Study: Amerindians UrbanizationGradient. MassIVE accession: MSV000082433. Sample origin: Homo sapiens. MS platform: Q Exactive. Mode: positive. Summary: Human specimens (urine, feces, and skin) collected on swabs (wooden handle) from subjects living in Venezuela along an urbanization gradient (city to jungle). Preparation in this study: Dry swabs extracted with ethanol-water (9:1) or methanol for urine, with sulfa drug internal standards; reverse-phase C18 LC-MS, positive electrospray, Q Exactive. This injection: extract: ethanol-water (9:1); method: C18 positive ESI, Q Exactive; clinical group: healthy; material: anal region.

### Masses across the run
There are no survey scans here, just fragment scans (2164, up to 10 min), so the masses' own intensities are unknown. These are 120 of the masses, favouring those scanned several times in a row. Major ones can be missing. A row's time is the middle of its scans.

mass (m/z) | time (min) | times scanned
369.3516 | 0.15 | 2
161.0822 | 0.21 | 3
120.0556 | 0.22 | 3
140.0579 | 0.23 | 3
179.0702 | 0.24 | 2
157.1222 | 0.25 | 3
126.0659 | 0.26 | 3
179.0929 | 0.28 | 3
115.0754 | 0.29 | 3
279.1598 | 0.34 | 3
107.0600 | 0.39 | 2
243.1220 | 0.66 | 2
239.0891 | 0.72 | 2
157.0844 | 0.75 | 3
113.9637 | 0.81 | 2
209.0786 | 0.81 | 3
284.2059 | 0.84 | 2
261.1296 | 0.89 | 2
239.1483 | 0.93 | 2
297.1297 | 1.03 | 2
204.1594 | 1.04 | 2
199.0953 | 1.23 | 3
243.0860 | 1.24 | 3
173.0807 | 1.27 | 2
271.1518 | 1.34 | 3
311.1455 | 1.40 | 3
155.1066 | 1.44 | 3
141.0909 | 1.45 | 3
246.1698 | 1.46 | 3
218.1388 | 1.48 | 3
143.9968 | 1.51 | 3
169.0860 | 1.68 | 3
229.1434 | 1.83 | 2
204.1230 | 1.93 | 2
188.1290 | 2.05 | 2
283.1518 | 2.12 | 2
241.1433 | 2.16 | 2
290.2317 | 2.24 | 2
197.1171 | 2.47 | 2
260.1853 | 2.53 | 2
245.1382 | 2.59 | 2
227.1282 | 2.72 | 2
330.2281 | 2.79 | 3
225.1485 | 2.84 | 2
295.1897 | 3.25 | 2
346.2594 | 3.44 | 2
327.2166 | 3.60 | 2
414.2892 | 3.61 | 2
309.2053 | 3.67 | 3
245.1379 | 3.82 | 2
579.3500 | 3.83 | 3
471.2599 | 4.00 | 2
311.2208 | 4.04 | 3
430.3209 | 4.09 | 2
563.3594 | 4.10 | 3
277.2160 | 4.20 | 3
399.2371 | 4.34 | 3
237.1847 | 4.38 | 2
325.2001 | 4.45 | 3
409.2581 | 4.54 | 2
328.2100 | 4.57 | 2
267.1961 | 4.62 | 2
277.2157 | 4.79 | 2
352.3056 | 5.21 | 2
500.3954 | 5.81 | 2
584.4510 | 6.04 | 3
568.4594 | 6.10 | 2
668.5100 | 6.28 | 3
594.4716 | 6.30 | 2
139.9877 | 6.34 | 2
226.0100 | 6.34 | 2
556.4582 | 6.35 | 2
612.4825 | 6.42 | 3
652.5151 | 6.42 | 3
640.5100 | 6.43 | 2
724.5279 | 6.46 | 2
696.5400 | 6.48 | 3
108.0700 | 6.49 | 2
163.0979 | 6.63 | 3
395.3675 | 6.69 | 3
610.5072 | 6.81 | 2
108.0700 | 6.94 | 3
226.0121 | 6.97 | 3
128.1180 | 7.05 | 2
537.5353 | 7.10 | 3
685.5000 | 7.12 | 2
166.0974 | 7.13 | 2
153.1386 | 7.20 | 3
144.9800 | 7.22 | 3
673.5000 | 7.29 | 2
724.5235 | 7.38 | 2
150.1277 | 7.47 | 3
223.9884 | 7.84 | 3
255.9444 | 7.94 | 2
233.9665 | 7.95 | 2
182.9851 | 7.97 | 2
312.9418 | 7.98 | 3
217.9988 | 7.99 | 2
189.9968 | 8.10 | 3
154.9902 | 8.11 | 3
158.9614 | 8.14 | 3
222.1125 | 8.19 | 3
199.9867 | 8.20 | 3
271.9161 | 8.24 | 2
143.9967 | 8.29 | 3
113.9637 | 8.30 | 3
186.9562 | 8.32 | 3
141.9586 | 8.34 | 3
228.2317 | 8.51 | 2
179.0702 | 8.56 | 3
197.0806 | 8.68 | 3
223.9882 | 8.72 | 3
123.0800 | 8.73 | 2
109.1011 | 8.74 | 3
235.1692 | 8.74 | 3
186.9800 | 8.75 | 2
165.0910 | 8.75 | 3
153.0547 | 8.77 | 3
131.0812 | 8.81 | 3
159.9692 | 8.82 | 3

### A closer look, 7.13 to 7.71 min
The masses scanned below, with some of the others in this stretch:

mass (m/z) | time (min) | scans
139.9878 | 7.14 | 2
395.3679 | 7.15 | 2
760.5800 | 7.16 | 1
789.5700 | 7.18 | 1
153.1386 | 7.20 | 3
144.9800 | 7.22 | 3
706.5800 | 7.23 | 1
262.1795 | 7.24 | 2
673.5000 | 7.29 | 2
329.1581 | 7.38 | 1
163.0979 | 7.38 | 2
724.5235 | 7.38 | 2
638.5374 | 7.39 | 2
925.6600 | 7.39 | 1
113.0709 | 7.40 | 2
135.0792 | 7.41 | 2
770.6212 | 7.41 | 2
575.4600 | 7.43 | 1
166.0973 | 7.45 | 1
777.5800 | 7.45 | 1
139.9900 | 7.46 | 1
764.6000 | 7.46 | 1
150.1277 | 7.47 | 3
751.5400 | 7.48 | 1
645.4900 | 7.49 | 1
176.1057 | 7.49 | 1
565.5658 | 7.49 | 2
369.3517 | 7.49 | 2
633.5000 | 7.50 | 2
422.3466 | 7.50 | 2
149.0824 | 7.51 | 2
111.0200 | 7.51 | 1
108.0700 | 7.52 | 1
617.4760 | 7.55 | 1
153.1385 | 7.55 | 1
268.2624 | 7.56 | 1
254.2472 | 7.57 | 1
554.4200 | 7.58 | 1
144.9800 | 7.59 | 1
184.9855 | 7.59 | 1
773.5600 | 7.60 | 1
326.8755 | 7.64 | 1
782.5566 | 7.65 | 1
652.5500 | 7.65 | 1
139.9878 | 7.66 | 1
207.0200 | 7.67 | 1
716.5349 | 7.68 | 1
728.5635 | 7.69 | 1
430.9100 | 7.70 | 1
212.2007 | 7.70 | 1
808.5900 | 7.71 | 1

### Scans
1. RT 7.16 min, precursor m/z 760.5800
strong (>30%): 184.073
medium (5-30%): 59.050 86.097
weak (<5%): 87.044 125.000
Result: The ion is C42H83NO8P+. Confidence 0.96. Class: Glycerophospholipids.
Assigned peaks:
  59.050 = C3H7O+
  86.097 = C5H12N+
  87.044 = C4H7O2+
  125.000 = C2H6O4P+
  184.073 = C5H15NO4P+

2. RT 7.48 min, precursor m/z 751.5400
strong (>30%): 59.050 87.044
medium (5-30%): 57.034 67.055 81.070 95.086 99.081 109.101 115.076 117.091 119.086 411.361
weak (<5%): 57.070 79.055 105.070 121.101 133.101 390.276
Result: By mass alone: 119.086 C9H11+, 115.076 C6H11O2+, 109.101 C8H13+, 99.081 C6H11O+, 95.086 C7H11+, 87.044 C4H7O2+, 81.070 C6H9+, 67.055 C5H7+, 59.050 C3H7O+, 57.034 C3H5O+.

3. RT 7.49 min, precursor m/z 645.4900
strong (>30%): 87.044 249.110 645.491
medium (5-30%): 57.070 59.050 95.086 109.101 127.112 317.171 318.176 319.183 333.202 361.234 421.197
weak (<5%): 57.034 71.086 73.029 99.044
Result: By mass alone: 109.101 C8H13+, 95.086 C7H11+, 87.044 C4H7O2+, 59.050 C3H7O+, 57.070 C4H9+.

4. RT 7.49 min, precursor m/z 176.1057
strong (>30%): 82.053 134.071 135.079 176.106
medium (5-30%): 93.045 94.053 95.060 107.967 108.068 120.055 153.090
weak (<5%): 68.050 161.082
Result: By mass alone: 134.071 C7H8N3+, 120.055 C6H6N3+.

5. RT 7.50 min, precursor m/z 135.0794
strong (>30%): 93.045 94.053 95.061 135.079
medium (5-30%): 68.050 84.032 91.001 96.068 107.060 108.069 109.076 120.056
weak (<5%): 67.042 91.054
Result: Neutral losses: HCN to 108.069. By mass alone: 120.056 C6H6N3+, 107.060 C6H7N2+, 95.061 C5H7N2+, 93.045 C5H5N2+, 68.050 C4H6N+.

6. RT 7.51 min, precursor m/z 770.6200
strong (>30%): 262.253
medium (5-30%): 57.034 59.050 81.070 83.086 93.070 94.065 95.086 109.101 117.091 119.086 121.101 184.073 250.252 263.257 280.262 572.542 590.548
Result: By mass alone: 119.086 C9H11+, 117.091 C6H13O2+, 109.101 C8H13+, 95.086 C7H11+, 94.065 C6H8N+, 93.070 C7H9+, 83.086 C6H11+, 81.070 C6H9+, 59.050 C3H7O+, 57.034 C3H5O+.

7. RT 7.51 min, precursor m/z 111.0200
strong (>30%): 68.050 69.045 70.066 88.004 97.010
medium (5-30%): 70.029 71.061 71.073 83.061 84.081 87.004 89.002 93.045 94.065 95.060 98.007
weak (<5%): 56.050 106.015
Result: Unknown.

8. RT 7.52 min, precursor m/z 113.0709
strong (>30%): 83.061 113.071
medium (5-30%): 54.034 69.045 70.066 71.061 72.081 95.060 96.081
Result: C5H9N2O+; most likely C5H8N2O as [M+H]+. No structure assigned. Confidence 0.78.
Assigned peaks:
  54.034 = C3H4N+ (loss of C2H5NO)
  69.045 = C3H5N2+ (loss of C2H4O)
  70.066 = C4H8N+ (loss of HNCO)
  71.061 = C3H7N2+ (loss of C2H2O)
  83.061 = C4H7N2+ (loss of CH2O)
  95.060 = C5H7N2+ (loss of H2O)
  113.071 = C5H9N2O+ precursor

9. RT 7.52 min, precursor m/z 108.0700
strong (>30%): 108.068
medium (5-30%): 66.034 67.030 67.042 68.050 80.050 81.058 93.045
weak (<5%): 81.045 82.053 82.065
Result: By mass alone: 93.045 C5H5N2+, 81.045 C4H5N2+, 80.050 C5H6N+, 68.050 C4H6N+, 67.030 C3H3N2+, 66.034 C4H4N+.

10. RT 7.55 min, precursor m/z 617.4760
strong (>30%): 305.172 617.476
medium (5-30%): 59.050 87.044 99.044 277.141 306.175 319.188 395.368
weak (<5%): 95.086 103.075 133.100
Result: By mass alone: 99.044 C5H7O2+, 87.044 C4H7O2+, 59.050 C3H7O+.

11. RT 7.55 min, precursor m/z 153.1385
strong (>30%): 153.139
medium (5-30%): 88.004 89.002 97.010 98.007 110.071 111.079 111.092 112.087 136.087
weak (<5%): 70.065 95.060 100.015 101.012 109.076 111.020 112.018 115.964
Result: The ion is C9H17N2+. This scan alone may not settle the call.

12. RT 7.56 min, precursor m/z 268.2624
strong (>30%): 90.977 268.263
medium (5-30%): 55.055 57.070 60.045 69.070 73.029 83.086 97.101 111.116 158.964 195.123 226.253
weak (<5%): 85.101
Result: Ion formula probably C17H34NO+. This scan alone may not settle the call. Some main peaks are unassigned, so the spectrum may be mixed.

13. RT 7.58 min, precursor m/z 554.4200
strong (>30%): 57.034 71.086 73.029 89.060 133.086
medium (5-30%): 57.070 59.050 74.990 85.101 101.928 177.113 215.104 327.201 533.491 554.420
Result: By mass alone: 89.060 C4H9O2+, 85.101 C6H13+, 73.029 C3H5O2+, 71.086 C5H11+, 59.050 C3H7O+, 57.070 C4H9+, 57.034 C3H5O+. Commonly read as 89.060 (polyethylene glycol unit), though other structures fit.

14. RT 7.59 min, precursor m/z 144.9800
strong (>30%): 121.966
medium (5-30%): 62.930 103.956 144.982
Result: Likely inorganic or metal-containing ion. This scan alone may not settle the call. Confidence 0.78.

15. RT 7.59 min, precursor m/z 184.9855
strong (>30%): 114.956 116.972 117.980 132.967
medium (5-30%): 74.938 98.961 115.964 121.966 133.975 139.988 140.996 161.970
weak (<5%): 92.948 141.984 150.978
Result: Likely inorganic or metal-containing ion. Confidence 0.80.

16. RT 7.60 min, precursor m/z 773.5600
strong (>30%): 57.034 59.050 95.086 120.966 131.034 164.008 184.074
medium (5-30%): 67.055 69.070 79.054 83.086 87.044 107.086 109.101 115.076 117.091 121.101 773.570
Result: By mass alone: 117.091 C6H13O2+, 115.076 C6H11O2+, 109.101 C8H13+, 107.086 C8H11+, 95.086 C7H11+, 87.044 C4H7O2+, 83.086 C6H11+, 79.054 C6H7+, 69.070 C5H9+, 67.055 C5H7+, 59.050 C3H7O+, 57.034 C3H5O+.

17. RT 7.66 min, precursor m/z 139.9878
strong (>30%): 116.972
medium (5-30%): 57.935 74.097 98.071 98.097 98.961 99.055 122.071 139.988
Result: Probably not a sample metabolite as such: nickel adduct ion, NiC4H6N2+. Confidence 0.60.

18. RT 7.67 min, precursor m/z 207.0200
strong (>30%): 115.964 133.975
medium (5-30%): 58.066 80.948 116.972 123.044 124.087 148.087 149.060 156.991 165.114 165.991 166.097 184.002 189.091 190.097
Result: Likely inorganic or metal-containing ion. This scan alone may not settle the call. Confidence 0.78.

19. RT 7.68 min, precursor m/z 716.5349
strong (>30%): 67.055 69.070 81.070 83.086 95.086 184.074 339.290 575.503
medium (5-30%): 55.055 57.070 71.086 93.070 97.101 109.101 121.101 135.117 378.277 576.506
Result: By mass alone: 135.117 C10H15+, 109.101 C8H13+, 97.101 C7H13+, 95.086 C7H11+, 93.070 C7H9+, 83.086 C6H11+, 81.070 C6H9+, 71.086 C5H11+, 69.070 C5H9+, 67.055 C5H7+, 57.070 C4H9+, 55.055 C4H7+.

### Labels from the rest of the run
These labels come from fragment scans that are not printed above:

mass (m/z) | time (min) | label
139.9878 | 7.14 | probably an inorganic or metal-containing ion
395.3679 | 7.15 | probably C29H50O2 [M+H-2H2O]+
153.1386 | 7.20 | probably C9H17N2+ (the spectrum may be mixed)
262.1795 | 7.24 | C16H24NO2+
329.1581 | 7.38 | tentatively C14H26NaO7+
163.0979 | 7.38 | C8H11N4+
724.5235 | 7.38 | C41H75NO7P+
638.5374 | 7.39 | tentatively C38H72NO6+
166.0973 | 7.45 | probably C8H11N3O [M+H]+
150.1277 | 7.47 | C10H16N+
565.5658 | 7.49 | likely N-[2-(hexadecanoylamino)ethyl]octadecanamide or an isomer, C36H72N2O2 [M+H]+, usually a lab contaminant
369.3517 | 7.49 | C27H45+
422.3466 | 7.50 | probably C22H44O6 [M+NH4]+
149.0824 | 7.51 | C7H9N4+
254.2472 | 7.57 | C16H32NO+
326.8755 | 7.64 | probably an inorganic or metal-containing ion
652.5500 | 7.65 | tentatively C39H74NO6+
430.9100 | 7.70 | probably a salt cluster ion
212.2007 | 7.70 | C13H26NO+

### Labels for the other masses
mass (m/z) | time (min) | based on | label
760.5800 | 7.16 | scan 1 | C42H83NO8P+
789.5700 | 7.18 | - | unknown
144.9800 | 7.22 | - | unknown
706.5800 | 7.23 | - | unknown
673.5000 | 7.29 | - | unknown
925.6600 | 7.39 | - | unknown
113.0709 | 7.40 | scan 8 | probably C5H8N2O [M+H]+
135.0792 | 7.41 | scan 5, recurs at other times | unknown (perhaps background, or a peak's tail)
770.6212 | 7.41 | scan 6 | unknown
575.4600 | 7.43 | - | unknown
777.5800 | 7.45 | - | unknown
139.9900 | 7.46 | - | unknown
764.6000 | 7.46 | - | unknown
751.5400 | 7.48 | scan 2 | unknown
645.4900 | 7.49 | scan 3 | unknown
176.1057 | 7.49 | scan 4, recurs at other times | unknown (perhaps background, or a peak's tail)
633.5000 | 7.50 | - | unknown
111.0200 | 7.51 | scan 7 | unknown
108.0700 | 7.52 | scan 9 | unknown
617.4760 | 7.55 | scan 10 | unknown
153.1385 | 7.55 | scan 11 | probably C9H17N2+
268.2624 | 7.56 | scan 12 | tentatively C17H34NO+ (the spectrum may be mixed)
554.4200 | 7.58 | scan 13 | unknown
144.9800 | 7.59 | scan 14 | probably an inorganic or metal-containing ion
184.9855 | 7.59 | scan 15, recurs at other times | probably an inorganic or metal-containing ion (perhaps background, or a peak's tail)
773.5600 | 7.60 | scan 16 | unknown
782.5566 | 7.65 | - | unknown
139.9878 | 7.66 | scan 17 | probably a nickel adduct ion
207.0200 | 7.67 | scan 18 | probably an inorganic or metal-containing ion
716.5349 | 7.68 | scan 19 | unknown
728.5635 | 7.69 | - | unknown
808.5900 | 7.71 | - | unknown